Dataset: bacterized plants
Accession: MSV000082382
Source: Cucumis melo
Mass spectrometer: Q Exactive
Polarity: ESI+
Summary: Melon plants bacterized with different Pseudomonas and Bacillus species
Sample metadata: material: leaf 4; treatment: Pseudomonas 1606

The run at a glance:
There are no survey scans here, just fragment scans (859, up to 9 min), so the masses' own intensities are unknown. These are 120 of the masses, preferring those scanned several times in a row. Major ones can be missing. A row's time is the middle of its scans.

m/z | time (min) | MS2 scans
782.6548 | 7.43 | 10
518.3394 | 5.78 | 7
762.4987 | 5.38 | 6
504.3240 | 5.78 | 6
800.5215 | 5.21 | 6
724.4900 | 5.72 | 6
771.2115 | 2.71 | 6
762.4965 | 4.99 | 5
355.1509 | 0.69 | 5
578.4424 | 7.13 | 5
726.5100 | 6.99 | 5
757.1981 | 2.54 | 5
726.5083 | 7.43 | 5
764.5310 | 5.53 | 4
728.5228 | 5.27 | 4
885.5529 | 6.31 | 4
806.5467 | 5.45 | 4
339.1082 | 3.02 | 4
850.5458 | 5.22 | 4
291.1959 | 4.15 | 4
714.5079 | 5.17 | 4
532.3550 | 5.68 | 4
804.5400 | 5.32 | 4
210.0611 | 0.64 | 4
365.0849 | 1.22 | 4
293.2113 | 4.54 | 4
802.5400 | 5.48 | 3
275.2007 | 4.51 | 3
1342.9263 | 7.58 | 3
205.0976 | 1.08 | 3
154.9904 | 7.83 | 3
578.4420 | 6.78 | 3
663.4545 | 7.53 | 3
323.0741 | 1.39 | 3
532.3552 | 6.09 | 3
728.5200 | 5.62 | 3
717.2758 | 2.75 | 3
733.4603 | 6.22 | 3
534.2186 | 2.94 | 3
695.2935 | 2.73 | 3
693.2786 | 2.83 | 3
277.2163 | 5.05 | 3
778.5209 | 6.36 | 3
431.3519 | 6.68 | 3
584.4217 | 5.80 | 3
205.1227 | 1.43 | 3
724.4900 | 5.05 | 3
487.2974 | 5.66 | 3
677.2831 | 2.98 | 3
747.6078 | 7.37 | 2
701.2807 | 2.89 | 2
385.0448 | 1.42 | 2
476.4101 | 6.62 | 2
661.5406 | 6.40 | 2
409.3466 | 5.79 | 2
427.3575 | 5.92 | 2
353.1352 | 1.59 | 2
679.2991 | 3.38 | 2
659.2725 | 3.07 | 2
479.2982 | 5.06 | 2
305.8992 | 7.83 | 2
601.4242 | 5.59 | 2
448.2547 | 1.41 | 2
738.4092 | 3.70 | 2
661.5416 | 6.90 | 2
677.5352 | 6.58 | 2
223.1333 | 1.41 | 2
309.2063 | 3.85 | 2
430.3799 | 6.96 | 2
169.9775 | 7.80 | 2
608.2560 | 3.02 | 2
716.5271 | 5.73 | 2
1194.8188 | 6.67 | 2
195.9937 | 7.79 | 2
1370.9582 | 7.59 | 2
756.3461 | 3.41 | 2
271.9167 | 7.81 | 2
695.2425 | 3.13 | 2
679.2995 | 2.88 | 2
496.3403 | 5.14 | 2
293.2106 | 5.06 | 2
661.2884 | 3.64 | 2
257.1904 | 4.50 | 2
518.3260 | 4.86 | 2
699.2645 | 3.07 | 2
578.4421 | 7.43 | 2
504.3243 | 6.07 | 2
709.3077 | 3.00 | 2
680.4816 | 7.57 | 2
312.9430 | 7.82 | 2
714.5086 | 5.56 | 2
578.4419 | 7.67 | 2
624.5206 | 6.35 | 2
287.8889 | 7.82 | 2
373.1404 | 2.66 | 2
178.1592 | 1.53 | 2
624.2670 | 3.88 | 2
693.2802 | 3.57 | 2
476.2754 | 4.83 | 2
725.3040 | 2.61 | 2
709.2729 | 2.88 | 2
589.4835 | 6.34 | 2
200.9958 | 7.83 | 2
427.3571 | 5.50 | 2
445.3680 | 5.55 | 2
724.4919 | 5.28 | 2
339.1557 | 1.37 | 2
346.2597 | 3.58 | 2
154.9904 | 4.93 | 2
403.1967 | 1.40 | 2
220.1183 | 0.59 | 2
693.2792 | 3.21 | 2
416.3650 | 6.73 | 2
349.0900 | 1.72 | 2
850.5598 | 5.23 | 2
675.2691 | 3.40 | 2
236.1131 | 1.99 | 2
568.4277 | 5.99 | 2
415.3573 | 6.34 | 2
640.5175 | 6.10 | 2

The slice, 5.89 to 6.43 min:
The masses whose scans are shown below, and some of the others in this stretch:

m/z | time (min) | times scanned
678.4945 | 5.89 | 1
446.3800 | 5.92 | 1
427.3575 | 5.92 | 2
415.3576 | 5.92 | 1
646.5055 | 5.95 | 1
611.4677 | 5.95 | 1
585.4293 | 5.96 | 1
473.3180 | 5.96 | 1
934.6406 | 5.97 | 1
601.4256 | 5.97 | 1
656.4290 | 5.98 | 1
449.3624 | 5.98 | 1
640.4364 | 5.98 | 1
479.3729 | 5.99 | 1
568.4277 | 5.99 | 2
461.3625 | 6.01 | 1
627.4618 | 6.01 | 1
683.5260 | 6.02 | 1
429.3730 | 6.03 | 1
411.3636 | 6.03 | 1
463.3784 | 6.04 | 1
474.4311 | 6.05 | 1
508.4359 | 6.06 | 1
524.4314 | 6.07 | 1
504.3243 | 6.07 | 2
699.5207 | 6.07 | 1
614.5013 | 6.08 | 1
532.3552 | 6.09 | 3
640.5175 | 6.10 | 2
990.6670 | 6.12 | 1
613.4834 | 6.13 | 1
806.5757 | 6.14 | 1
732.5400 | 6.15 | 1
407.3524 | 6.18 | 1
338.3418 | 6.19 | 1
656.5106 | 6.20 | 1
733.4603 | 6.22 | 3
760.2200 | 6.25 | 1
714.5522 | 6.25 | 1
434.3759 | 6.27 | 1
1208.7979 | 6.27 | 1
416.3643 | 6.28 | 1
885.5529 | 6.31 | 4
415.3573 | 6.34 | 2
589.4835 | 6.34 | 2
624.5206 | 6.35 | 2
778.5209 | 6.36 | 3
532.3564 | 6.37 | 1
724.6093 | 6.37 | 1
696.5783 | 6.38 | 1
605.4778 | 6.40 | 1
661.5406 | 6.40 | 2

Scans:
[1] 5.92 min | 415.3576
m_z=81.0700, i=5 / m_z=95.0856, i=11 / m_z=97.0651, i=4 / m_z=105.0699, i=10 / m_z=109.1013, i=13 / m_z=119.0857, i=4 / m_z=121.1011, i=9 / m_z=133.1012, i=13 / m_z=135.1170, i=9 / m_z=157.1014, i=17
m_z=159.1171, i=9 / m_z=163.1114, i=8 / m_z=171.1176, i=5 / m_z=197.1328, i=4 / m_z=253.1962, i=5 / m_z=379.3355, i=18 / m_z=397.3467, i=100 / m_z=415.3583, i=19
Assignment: Ion C28H47O2+, likely [M+H]+ of C28H46O2; structure open. Confidence 0.82.
Peak assignments: m/z 81.0700 C6H9+ | m/z 95.0856 C7H11+ | m/z 97.0651 C6H9O+ | m/z 105.0699 C8H9+ | m/z 109.1013 C8H13+ | m/z 119.0857 C9H11+ | m/z 121.1011 C9H13+ | m/z 133.1012 C10H13+ | m/z 135.1170 C10H15+ | m/z 157.1014 C12H13+ | m/z 159.1171 C12H15+ | m/z 163.1114 C11H15O+ | m/z 171.1176 C13H15+ | m/z 197.1328 C15H17+ | m/z 379.3355 C28H43+ loss of 2 H2O | m/z 397.3467 C28H45O+ loss of H2O | m/z 415.3583 precursor
Possible structures for C28H46O2 [M+H]+ (probability): CC(C)CCCC(C)C1CCC2C3C(C=O)C=C4CC(O)CCC4(C)C3CCC12C 6% | 4alpha-formyl-5alpha-cholest-7-en-3beta-ol, CC(C)CCCC(C)C1CCC2C3=CCC4C(C=O)C(O)CCC4(C)C3CCC21C 5% | CC(C)CCCC(C)C1CCC2C3C(O)C=C4CC(=O)C(C)CC4(C)C3CCC12C 4% | CC(C)CCCC(C)C1CCC2C3C(=O)C4CC45CC(O)CCC5(C)C3CCC12C 4% | none of these 81%

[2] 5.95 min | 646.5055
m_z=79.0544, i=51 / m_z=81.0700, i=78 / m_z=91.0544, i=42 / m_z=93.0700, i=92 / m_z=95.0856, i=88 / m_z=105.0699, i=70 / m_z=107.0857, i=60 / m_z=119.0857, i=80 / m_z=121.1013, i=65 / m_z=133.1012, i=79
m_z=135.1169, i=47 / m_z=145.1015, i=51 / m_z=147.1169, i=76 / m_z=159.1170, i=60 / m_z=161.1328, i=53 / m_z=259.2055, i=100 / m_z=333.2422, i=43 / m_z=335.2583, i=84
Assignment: Best ion formula, uncertain: C39H68NO6+.
Peak assignments: m/z 79.0544 C6H7+ | m/z 81.0700 C6H9+ | m/z 91.0544 C7H7+ | m/z 93.0700 C7H9+ | m/z 95.0856 C7H11+ | m/z 105.0699 C8H9+ | m/z 107.0857 C8H11+ | m/z 119.0857 C9H11+ | m/z 121.1013 C9H13+ | m/z 133.1012 C10H13+ | m/z 135.1169 C10H15+ | m/z 145.1015 C11H13+ | m/z 147.1169 C11H15+ | m/z 159.1170 C12H15+ | m/z 161.1328 C12H17+ | m/z 259.2055 C18H27O+ | m/z 333.2422 C21H33O3+ | m/z 335.2583 C21H35O3+

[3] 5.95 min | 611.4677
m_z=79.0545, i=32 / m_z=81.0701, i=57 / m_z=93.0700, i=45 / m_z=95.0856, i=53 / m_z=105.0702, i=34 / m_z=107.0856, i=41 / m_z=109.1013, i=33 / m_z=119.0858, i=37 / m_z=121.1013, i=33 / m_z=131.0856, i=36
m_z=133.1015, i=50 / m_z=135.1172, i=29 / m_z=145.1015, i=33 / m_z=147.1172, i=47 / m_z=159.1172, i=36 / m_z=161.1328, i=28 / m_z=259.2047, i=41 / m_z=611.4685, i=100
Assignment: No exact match. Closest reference: DG 36:6 ([M+H]+ 613.4827), shifted by -2.0157 (-H2). Likely C39H62O5, observed as [M+H]+. Likely change: two fewer hydrogens (one more ring or double bond). The scaffold is a hypothesis.
Peak assignments: m/z 79.0545 C6H7+ | m/z 81.0701 C6H9+ | m/z 93.0700 C7H9+ | m/z 95.0856 C7H11+ | m/z 105.0702 C8H9+ | m/z 107.0856 C8H11+ | m/z 109.1013 C8H13+ | m/z 119.0858 C9H11+ | m/z 121.1013 C9H13+ | m/z 131.0856 C10H11+ | m/z 133.1015 C10H13+ | m/z 135.1172 C10H15+ | m/z 145.1015 C11H13+ | m/z 147.1172 C11H15+ | m/z 159.1172 C12H15+ | m/z 161.1328 C12H17+ | m/z 259.2047 C18H27O+ | m/z 611.4685 precursor

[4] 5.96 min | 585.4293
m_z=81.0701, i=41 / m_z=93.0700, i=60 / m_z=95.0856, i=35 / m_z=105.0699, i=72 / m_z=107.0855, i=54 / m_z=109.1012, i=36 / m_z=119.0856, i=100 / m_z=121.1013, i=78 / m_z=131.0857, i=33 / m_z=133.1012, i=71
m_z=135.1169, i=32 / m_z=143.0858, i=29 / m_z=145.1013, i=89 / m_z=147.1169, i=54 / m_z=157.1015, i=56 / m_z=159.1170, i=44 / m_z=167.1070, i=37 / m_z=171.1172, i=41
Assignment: [M+H]+ of C40H56O3. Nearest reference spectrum Antheraxanthin, CC1(C)CC(O)CC(C)=C1C=CC(C)=CC=CC(C)=CC=CC=C(C)C=CC=C(C)C=CC12OC1(C)CC(O)CC2(C)C; the fit is partial, so an isomer is as likely.
Peak assignments: m/z 93.0700 C7H9+ | m/z 95.0856 C7H11+ | m/z 105.0699 C8H9+ | m/z 107.0855 C8H11+ | m/z 109.1012 C8H13+ | m/z 119.0856 C9H11+ | m/z 121.1013 C9H13+ | m/z 131.0857 C10H11+ | m/z 133.1012 C10H13+ | m/z 135.1169 C10H15+ | m/z 143.0858 C11H11+ | m/z 145.1013 C11H13+ | m/z 147.1169 C11H15+ | m/z 157.1015 C12H13+ | m/z 159.1170 C12H15+ | m/z 171.1172 C13H15+

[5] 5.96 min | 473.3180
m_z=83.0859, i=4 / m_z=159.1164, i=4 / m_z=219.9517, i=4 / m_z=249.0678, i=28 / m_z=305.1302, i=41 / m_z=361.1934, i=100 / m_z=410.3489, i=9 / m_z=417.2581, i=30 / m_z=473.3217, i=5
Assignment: Ion C29H46O3P+, likely [M+H]+ of C29H45O3P; structure open. Confidence 0.91. Class: Benzene and substituted derivatives.
Peak assignments: m/z 249.0678 C13H14O3P+ | m/z 305.1302 C17H22O3P+ | m/z 361.1934 C21H30O3P+ | m/z 473.3217 precursor
Possible structures for C29H45O3P [M+H]+ (probability): CC(C)(C)c1ccc(OP(C)(=O)Oc2ccc(C(C)(C)C)cc2C(C)(C)C)c(C(C)(C)C)c1 25% | bis(2,4-ditert-butylphenyl) methyl phosphite, COP(Oc1ccc(C(C)(C)C)cc1C(C)(C)C)Oc1ccc(C(C)(C)C)cc1C(C)(C)C 14% | Cc1cc(C(C)(C)C)c(OP(O)Oc2ccc(C(C)(C)C)cc2C(C)(C)C)c(C(C)(C)C)c1 11% | none of these 50%

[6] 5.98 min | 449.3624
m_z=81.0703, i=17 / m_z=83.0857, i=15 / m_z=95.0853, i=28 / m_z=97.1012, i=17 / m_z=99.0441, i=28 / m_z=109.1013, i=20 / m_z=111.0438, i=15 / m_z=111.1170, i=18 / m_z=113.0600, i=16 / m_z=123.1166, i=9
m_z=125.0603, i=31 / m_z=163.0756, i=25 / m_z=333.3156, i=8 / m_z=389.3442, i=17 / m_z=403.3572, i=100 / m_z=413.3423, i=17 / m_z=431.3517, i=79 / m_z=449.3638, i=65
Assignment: Composition C28H49O4+; not identified further. Confidence 0.94.
Peak assignments: m/z 81.0703 C6H9+ | m/z 83.0857 C6H11+ | m/z 95.0853 C7H11+ | m/z 97.1012 C7H13+ | m/z 99.0441 C5H7O2+ | m/z 109.1013 C8H13+ | m/z 111.0438 C6H7O2+ | m/z 111.1170 C8H15+ | m/z 113.0600 C6H9O2+ | m/z 123.1166 C9H15+ | m/z 125.0603 C7H9O2+ | m/z 163.0756 C10H11O2+ | m/z 333.3156 C23H41O+ | m/z 403.3572 C27H47O2+ loss of CH2O2 | m/z 413.3423 C28H45O2+ loss of 2 H2O | m/z 431.3517 C28H47O3+ loss of H2O | m/z 449.3638 precursor

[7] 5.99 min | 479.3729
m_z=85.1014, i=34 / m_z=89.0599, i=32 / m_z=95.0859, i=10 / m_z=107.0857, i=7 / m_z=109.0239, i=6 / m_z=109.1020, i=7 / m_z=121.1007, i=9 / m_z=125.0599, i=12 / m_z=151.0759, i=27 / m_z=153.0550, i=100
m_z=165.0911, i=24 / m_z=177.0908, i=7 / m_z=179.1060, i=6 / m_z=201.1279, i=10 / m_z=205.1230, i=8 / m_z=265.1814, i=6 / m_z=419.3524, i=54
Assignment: Ion C29H51O5+, likely [M+H]+ of C29H50O5; structure open. Confidence 0.93.
Peak assignments: m/z 85.1014 C6H13+ | m/z 95.0859 C7H11+ | m/z 107.0857 C8H11+ | m/z 109.1020 C8H13+ | m/z 121.1007 C9H13+ | m/z 125.0599 C7H9O2+ | m/z 151.0759 C9H11O2+ | m/z 153.0550 C8H9O3+ | m/z 165.0911 C10H13O2+ | m/z 177.0908 C11H13O2+ | m/z 179.1060 C11H15O2+ | m/z 201.1279 C14H17O+ | m/z 205.1230 C13H17O2+ | m/z 419.3524 C27H47O3+ loss of C2H4O2

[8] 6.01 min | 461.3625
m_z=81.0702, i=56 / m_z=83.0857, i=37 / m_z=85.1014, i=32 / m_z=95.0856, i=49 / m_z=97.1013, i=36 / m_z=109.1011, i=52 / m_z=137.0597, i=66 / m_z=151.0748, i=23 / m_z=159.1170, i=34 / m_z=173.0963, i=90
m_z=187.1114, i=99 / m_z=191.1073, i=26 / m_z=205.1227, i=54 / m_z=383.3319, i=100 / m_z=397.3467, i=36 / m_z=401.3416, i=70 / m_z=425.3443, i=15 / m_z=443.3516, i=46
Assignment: Composition C29H49O4+; not identified further. Confidence 0.97.
Peak assignments: m/z 81.0702 C6H9+ | m/z 83.0857 C6H11+ | m/z 85.1014 C6H13+ | m/z 95.0856 C7H11+ | m/z 97.1013 C7H13+ | m/z 109.1011 C8H13+ | m/z 137.0597 C8H9O2+ | m/z 151.0748 C9H11O2+ | m/z 159.1170 C12H15+ | m/z 173.0963 C12H13O+ | m/z 187.1114 C13H15O+ | m/z 191.1073 C12H15O2+ | m/z 205.1227 C13H17O2+ | m/z 383.3319 C27H43O+ loss of C2H6O3 | m/z 397.3467 C28H45O+ loss of CH2O2 + H2O | m/z 401.3416 C27H45O2+ loss of C2H4O2 | m/z 443.3516 C29H47O3+ loss of H2O

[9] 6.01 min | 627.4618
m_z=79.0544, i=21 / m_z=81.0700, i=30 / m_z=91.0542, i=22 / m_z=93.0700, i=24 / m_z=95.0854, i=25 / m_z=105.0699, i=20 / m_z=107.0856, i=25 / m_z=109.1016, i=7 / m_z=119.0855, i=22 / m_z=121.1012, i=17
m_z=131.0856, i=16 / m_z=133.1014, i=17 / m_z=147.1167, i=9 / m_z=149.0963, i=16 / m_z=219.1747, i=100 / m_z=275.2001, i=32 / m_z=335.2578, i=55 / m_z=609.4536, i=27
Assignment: Best ion formula, uncertain: C39H63O6+. Confidence 0.76.
Peak assignments: m/z 79.0544 C6H7+ | m/z 81.0700 C6H9+ | m/z 91.0542 C7H7+ | m/z 93.0700 C7H9+ | m/z 95.0854 C7H11+ | m/z 105.0699 C8H9+ | m/z 107.0856 C8H11+ | m/z 109.1016 C8H13+ | m/z 119.0855 C9H11+ | m/z 121.1012 C9H13+ | m/z 131.0856 C10H11+ | m/z 133.1014 C10H13+ | m/z 147.1167 C11H15+ | m/z 149.0963 C10H13O+ | m/z 219.1747 C15H23O+ | m/z 275.2001 C18H27O2+ | m/z 335.2578 C21H35O3+ | m/z 609.4536 C39H61O5+ loss of H2O

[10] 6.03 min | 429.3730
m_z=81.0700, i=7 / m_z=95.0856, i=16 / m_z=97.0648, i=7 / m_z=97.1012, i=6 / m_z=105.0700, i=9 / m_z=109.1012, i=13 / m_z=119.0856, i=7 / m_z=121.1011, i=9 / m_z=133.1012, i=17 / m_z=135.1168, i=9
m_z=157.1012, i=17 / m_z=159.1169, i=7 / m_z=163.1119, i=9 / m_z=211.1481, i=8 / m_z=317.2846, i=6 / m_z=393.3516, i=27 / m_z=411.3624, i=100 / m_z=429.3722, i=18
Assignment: Composition C29H49O2+; not identified further. Confidence 0.99.
Peak assignments: m/z 81.0700 C6H9+ | m/z 95.0856 C7H11+ | m/z 97.0648 C6H9O+ | m/z 97.1012 C7H13+ | m/z 105.0700 C8H9+ | m/z 109.1012 C8H13+ | m/z 119.0856 C9H11+ | m/z 121.1011 C9H13+ | m/z 133.1012 C10H13+ | m/z 135.1168 C10H15+ | m/z 157.1012 C12H13+ | m/z 159.1169 C12H15+ | m/z 163.1119 C11H15O+ | m/z 211.1481 C16H19+ | m/z 317.2846 C22H37O+ | m/z 393.3516 C29H45+ loss of 2 H2O | m/z 411.3624 C29H47O+ loss of H2O | m/z 429.3722 precursor

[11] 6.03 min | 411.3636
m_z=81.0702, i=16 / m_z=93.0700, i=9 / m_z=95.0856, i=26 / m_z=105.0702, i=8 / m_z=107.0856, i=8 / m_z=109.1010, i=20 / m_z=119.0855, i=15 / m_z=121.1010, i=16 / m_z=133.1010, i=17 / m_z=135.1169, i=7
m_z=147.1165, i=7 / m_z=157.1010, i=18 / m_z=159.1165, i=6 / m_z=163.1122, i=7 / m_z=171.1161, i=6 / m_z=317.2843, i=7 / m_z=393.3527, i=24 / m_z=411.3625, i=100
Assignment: Composition C29H47O+; not identified further. Confidence 1.00. Class: Steroids and steroid derivatives.
Peak assignments: m/z 81.0702 C6H9+ | m/z 93.0700 C7H9+ | m/z 95.0856 C7H11+ | m/z 105.0702 C8H9+ | m/z 107.0856 C8H11+ | m/z 109.1010 C8H13+ | m/z 119.0855 C9H11+ | m/z 121.1010 C9H13+ | m/z 133.1010 C10H13+ | m/z 135.1169 C10H15+ | m/z 147.1165 C11H15+ | m/z 157.1010 C12H13+ | m/z 159.1165 C12H15+ | m/z 163.1122 C11H15O+ | m/z 171.1161 C13H15+ | m/z 317.2843 C22H37O+ loss of C7H10 | m/z 393.3527 C29H45+ loss of H2O | m/z 411.3625 precursor

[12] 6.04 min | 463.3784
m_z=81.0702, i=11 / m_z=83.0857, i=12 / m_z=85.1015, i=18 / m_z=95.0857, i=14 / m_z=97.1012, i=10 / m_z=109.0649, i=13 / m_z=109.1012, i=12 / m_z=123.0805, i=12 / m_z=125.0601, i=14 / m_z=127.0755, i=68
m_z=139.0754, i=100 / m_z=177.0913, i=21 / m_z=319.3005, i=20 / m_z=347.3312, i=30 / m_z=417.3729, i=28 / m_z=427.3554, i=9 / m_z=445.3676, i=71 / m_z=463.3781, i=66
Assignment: Composition C29H51O4+; not identified further. Confidence 0.99.
Peak assignments: m/z 81.0702 C6H9+ | m/z 83.0857 C6H11+ | m/z 85.1015 C6H13+ | m/z 95.0857 C7H11+ | m/z 97.1012 C7H13+ | m/z 109.0649 C7H9O+ | m/z 109.1012 C8H13+ | m/z 123.0805 C8H11O+ | m/z 125.0601 C7H9O2+ | m/z 127.0755 C7H11O2+ | m/z 139.0754 C8H11O2+ | m/z 177.0913 C11H13O2+ | m/z 319.3005 C22H39O+ | m/z 347.3312 C24H43O+ | m/z 417.3729 C28H49O2+ loss of CH2O2 | m/z 445.3676 C29H49O3+ loss of H2O | m/z 463.3781 precursor

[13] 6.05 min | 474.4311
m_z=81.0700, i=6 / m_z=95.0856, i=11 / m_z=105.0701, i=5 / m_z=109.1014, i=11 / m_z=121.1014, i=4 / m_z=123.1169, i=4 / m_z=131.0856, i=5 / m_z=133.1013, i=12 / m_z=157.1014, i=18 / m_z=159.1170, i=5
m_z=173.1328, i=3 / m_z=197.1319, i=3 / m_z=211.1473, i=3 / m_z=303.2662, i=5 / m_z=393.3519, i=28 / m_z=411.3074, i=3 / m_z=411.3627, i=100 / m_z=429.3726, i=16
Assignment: Ion C31H56NO2+, likely [M+NH4]+ of C31H52O2; structure open. Confidence 0.75.
Peak assignments: m/z 81.0700 C6H9+ | m/z 95.0856 C7H11+ | m/z 105.0701 C8H9+ | m/z 109.1014 C8H13+ | m/z 131.0856 C10H11+ | m/z 133.1013 C10H13+ | m/z 157.1014 C12H13+ | m/z 159.1170 C12H15+ | m/z 393.3519 C29H45+ | m/z 411.3627 C29H47O+ | m/z 429.3726 C29H49O2+ loss of C2H7N

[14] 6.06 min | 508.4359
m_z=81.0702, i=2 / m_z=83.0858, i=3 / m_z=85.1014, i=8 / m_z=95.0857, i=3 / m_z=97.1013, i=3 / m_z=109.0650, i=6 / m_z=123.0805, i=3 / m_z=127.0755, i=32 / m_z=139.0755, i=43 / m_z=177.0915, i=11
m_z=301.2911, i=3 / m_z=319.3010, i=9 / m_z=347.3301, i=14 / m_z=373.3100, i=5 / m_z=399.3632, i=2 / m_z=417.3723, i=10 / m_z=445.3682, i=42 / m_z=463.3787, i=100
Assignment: Best ion formula, uncertain: C31H58NO4+. Confidence 0.83.
Peak assignments: m/z 85.1014 C6H13+ | m/z 109.0650 C7H9O+ | m/z 127.0755 C7H11O2+ | m/z 139.0755 C8H11O2+ | m/z 177.0915 C11H13O2+ | m/z 319.3010 C22H39O+ | m/z 347.3301 C24H43O+ | m/z 417.3723 C28H49O2+ loss of C3H9NO2 | m/z 445.3682 C29H49O3+ | m/z 463.3787 C29H51O4+ loss of C2H7N

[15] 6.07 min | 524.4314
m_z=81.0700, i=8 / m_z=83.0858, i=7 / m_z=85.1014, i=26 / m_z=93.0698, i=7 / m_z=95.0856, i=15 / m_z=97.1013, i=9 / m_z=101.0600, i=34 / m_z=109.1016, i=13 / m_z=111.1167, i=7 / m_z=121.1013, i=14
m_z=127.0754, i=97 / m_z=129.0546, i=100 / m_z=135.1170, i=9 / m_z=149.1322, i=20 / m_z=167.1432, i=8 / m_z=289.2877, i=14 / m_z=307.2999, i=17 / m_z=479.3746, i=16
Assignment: Best ion formula, uncertain: C31H58NO5+. Confidence 0.59.
Peak assignments: m/z 81.0700 C6H9+ | m/z 83.0858 C6H11+ | m/z 85.1014 C6H13+ | m/z 93.0698 C7H9+ | m/z 95.0856 C7H11+ | m/z 97.1013 C7H13+ | m/z 101.0600 C5H9O2+ | m/z 109.1016 C8H13+ | m/z 111.1167 C8H15+ | m/z 121.1013 C9H13+ | m/z 127.0754 C7H11O2+ | m/z 129.0546 C6H9O3+ | m/z 135.1170 C10H15+ | m/z 149.1322 C11H17+ | m/z 167.1432 C11H19O+ | m/z 307.2999 C21H39O+ | m/z 479.3746 C29H51O5+ loss of C2H7N

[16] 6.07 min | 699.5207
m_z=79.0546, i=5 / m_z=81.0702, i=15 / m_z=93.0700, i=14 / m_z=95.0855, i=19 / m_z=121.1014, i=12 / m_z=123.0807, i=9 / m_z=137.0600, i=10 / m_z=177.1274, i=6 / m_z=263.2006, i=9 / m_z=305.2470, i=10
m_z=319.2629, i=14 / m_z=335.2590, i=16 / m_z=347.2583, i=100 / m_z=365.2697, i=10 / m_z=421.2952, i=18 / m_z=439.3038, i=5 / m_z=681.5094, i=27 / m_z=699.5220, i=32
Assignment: Best ion formula, uncertain: C43H71O7+. Confidence 0.75.
Peak assignments: m/z 79.0546 C6H7+ | m/z 81.0702 C6H9+ | m/z 93.0700 C7H9+ | m/z 95.0855 C7H11+ | m/z 121.1014 C9H13+ | m/z 123.0807 C8H11O+ | m/z 137.0600 C8H9O2+ | m/z 177.1274 C12H17O+ | m/z 263.2006 C17H27O2+ | m/z 305.2470 C20H33O2+ | m/z 319.2629 C21H35O2+ | m/z 335.2590 C21H35O3+ | m/z 347.2583 C22H35O3+ | m/z 365.2697 C22H37O4+ | m/z 421.2952 C25H41O5+ | m/z 681.5094 C43H69O6+ loss of H2O | m/z 699.5220 precursor

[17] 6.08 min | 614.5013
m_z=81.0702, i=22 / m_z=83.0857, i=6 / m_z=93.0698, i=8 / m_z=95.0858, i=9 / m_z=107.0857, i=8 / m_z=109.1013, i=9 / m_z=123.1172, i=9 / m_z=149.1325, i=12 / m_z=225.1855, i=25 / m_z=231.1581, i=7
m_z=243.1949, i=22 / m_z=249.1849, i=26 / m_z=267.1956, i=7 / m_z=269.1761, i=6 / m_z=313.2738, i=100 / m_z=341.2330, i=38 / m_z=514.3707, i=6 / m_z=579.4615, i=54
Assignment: Ion C35H68NO7+, likely [M+NH4]+ of C35H64O7; structure open. Confidence 0.93.
Peak assignments: m/z 81.0702 C6H9+ | m/z 83.0857 C6H11+ | m/z 93.0698 C7H9+ | m/z 95.0858 C7H11+ | m/z 107.0857 C8H11+ | m/z 109.1013 C8H13+ | m/z 123.1172 C9H15+ | m/z 149.1325 C11H17+ | m/z 225.1855 C14H25O2+ | m/z 243.1949 C14H27O3+ | m/z 249.1849 C16H25O2+ | m/z 267.1956 C16H27O3+ | m/z 313.2738 C19H37O3+ | m/z 341.2330 C19H33O5+ | m/z 579.4615 C35H63O6+ loss of H2O + NH3

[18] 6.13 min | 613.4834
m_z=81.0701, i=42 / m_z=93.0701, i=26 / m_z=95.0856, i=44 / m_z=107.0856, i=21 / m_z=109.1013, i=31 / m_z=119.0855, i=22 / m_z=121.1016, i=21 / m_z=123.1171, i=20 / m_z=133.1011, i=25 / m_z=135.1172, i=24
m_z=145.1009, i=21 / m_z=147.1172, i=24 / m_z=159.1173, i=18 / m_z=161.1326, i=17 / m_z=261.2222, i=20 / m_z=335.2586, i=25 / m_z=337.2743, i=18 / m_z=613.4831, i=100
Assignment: Ion C39H65O5+, likely [M+H]+ of C39H64O5; structure open. Confidence 0.94.
Peak assignments: m/z 81.0701 C6H9+ | m/z 93.0701 C7H9+ | m/z 95.0856 C7H11+ | m/z 107.0856 C8H11+ | m/z 109.1013 C8H13+ | m/z 119.0855 C9H11+ | m/z 121.1016 C9H13+ | m/z 123.1171 C9H15+ | m/z 133.1011 C10H13+ | m/z 135.1172 C10H15+ | m/z 145.1009 C11H13+ | m/z 147.1172 C11H15+ | m/z 159.1173 C12H15+ | m/z 161.1326 C12H17+ | m/z 261.2222 C18H29O+ | m/z 335.2586 C21H35O3+ | m/z 337.2743 C21H37O3+ | m/z 613.4831 precursor

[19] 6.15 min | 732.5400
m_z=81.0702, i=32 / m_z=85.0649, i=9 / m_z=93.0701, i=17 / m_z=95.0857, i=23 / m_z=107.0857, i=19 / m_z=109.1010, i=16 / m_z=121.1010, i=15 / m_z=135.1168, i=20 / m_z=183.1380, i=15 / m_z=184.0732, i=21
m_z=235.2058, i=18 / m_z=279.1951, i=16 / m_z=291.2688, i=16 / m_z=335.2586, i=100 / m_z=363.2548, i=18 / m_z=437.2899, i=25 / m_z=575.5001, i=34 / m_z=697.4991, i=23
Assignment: Fragments with one fitting formula: 135.1168 C10H15+, 121.1010 C9H13+, 109.1010 C8H13+, 107.0857 C8H11+, 95.0857 C7H11+, 93.0701 C7H9+, 85.0649 C5H9O+, 81.0702 C6H9+. Tentative formulas, best first: C41H75NNaO8+, score 0.11. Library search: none.

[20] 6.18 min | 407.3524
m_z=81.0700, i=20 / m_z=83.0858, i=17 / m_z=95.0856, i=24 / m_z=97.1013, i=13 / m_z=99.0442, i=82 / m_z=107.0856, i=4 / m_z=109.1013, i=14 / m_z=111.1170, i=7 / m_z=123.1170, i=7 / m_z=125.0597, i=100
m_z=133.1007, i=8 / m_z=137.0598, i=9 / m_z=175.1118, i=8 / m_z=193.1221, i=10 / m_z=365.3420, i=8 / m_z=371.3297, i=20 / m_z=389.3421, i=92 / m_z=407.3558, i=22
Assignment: Composition C26H47O3+; not identified further. Confidence 0.99.
Peak assignments: m/z 81.0700 C6H9+ | m/z 83.0858 C6H11+ | m/z 95.0856 C7H11+ | m/z 97.1013 C7H13+ | m/z 99.0442 C5H7O2+ | m/z 107.0856 C8H11+ | m/z 109.1013 C8H13+ | m/z 111.1170 C8H15+ | m/z 123.1170 C9H15+ | m/z 125.0597 C7H9O2+ | m/z 133.1007 C10H13+ | m/z 137.0598 C8H9O2+ | m/z 175.1118 C12H15O+ | m/z 193.1221 C12H17O2+ | m/z 365.3420 C24H45O2+ loss of C2H2O | m/z 371.3297 C26H43O+ loss of 2 H2O | m/z 389.3421 C26H45O2+ loss of H2O | m/z 407.3558 precursor

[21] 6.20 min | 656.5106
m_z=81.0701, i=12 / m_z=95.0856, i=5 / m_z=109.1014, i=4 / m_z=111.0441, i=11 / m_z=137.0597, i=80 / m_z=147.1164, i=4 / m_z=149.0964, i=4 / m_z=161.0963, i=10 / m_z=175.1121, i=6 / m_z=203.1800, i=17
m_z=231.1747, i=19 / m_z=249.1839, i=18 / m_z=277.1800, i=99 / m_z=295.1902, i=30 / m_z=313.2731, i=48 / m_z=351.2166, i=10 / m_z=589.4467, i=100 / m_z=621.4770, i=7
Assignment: Ion C37H70NO8+, likely [M+NH4]+ of C37H66O8; structure open. Confidence 0.99.
Peak assignments: m/z 81.0701 C6H9+ | m/z 95.0856 C7H11+ | m/z 109.1014 C8H13+ | m/z 111.0441 C6H7O2+ | m/z 137.0597 C8H9O2+ | m/z 147.1164 C11H15+ | m/z 149.0964 C10H13O+ | m/z 161.0963 C11H13O+ | m/z 175.1121 C12H15O+ | m/z 203.1800 C15H23+ | m/z 231.1747 C16H23O+ | m/z 277.1800 C17H25O3+ | m/z 295.1902 C17H27O4+ | m/z 313.2731 C19H37O3+ | m/z 351.2166 C20H31O5+ | m/z 589.4467 C36H61O6+

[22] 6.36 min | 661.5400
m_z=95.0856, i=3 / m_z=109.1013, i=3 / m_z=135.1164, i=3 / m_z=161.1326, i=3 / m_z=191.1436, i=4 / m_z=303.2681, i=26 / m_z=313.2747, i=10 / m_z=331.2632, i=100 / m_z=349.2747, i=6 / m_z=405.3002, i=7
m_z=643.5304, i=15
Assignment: Best ion formula, uncertain: C41H73O6+. Confidence 0.50.
Peak assignments: m/z 191.1436 C13H19O+ | m/z 303.2681 C21H35O+ | m/z 313.2747 C19H37O3+ | m/z 331.2632 C22H35O2+ | m/z 349.2747 C22H37O3+ | m/z 405.3002 C25H41O4+ | m/z 643.5304 C41H71O5+ loss of H2O

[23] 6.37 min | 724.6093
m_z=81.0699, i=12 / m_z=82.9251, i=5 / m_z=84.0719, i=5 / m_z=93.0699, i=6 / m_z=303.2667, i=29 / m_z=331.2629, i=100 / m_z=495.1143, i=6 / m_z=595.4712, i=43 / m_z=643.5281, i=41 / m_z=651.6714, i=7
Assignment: Best ion formula, uncertain: C43H82NO7+. Confidence 0.72.
Peak assignments: m/z 81.0699 C6H9+ | m/z 93.0699 C7H9+ | m/z 331.2629 C22H35O2+ | m/z 643.5281 C41H71O5+

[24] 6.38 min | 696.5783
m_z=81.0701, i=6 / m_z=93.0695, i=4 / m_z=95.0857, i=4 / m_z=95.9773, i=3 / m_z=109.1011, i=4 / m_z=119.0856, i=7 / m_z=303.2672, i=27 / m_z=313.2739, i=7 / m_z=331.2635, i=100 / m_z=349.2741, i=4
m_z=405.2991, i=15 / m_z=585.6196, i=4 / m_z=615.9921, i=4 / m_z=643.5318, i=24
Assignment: Best ion formula, uncertain: C41H78NO7+. Confidence 0.68.
Peak assignments: m/z 81.0701 C6H9+ | m/z 95.0857 C7H11+ | m/z 119.0856 C9H11+ | m/z 303.2672 C21H35O+ | m/z 313.2739 C19H37O3+ | m/z 331.2635 C22H35O2+ | m/z 643.5318 C41H71O5+ loss of 2 H2O + NH3

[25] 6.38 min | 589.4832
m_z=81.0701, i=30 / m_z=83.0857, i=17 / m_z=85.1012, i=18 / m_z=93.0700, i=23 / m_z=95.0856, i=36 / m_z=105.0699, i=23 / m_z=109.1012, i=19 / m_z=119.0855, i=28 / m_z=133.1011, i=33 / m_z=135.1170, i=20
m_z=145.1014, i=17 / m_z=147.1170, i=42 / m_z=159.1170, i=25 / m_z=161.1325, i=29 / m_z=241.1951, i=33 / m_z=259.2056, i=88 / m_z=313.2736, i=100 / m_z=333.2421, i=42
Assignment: Ion C37H65O5+, likely [M+H]+ of C37H64O5; structure open. Confidence 0.92.
Peak assignments: m/z 81.0701 C6H9+ | m/z 83.0857 C6H11+ | m/z 85.1012 C6H13+ | m/z 93.0700 C7H9+ | m/z 95.0856 C7H11+ | m/z 105.0699 C8H9+ | m/z 109.1012 C8H13+ | m/z 119.0855 C9H11+ | m/z 133.1011 C10H13+ | m/z 135.1170 C10H15+ | m/z 145.1014 C11H13+ | m/z 147.1170 C11H15+ | m/z 159.1170 C12H15+ | m/z 161.1325 C12H17+ | m/z 241.1951 C18H25+ | m/z 259.2056 C18H27O+ | m/z 313.2736 C19H37O3+ | m/z 333.2421 C21H33O3+

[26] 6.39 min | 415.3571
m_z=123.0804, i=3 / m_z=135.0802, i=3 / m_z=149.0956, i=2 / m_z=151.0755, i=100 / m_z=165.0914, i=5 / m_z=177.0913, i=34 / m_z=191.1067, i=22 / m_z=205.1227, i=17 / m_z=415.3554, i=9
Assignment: Best ion formula, uncertain: C28H47O2+. Confidence 0.87.
Peak assignments: m/z 151.0755 C9H11O2+ | m/z 165.0914 C10H13O2+ | m/z 177.0913 C11H13O2+ | m/z 191.1067 C12H15O2+ | m/z 205.1227 C13H17O2+ | m/z 415.3554 precursor

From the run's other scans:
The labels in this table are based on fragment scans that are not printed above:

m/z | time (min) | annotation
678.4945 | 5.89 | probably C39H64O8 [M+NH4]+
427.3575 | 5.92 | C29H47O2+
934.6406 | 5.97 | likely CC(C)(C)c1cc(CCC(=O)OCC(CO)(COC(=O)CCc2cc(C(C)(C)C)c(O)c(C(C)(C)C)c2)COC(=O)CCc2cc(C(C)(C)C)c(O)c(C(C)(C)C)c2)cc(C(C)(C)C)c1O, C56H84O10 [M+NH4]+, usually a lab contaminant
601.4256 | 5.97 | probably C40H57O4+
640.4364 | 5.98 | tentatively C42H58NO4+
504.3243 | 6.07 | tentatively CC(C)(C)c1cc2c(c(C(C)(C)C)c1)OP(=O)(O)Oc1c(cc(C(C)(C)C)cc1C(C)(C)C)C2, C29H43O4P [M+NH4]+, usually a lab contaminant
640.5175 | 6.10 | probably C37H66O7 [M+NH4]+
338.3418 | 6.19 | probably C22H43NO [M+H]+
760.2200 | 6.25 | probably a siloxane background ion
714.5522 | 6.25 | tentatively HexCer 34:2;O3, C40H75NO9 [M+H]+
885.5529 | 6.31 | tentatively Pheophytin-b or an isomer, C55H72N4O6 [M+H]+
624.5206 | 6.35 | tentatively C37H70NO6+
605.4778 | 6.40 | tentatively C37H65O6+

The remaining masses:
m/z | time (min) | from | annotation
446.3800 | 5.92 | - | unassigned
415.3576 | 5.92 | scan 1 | probably C28H46O2 [M+H]+
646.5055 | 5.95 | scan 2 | tentatively C39H68NO6+
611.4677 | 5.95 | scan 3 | probably C39H62O5 [M+H]+
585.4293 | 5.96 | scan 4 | tentatively Antheraxanthin or an isomer, C40H56O3 [M+H]+
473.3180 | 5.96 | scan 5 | probably C29H45O3P [M+H]+
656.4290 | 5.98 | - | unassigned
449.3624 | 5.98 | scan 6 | C28H49O4+
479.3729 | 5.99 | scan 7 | probably C29H50O5 [M+H]+
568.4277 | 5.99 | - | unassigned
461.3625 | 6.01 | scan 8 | C29H49O4+
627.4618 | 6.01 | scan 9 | tentatively C39H63O6+
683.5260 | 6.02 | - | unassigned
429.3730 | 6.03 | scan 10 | C29H49O2+
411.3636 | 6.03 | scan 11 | C29H47O+
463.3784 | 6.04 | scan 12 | C29H51O4+
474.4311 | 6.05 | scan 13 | probably C31H52O2 [M+NH4]+
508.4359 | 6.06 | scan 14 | tentatively C31H58NO4+
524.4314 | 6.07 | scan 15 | tentatively C31H58NO5+
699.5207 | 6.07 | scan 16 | tentatively C43H71O7+
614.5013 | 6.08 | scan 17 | probably C35H64O7 [M+NH4]+
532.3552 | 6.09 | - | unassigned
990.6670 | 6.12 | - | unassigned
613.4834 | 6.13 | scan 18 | probably C39H64O5 [M+H]+
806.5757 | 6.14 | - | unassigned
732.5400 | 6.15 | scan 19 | unassigned
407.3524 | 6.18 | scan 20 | C26H47O3+
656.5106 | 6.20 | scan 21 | probably C37H66O8 [M+NH4]+
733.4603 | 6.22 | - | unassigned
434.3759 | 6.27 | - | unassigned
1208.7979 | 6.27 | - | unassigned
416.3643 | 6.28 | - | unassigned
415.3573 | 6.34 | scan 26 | tentatively C28H47O2+
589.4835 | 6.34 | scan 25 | probably C37H64O5 [M+H]+
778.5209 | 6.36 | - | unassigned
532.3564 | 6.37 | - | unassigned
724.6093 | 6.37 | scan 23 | tentatively C43H82NO7+
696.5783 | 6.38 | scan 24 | tentatively C41H78NO7+
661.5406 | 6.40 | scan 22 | tentatively C41H73O6+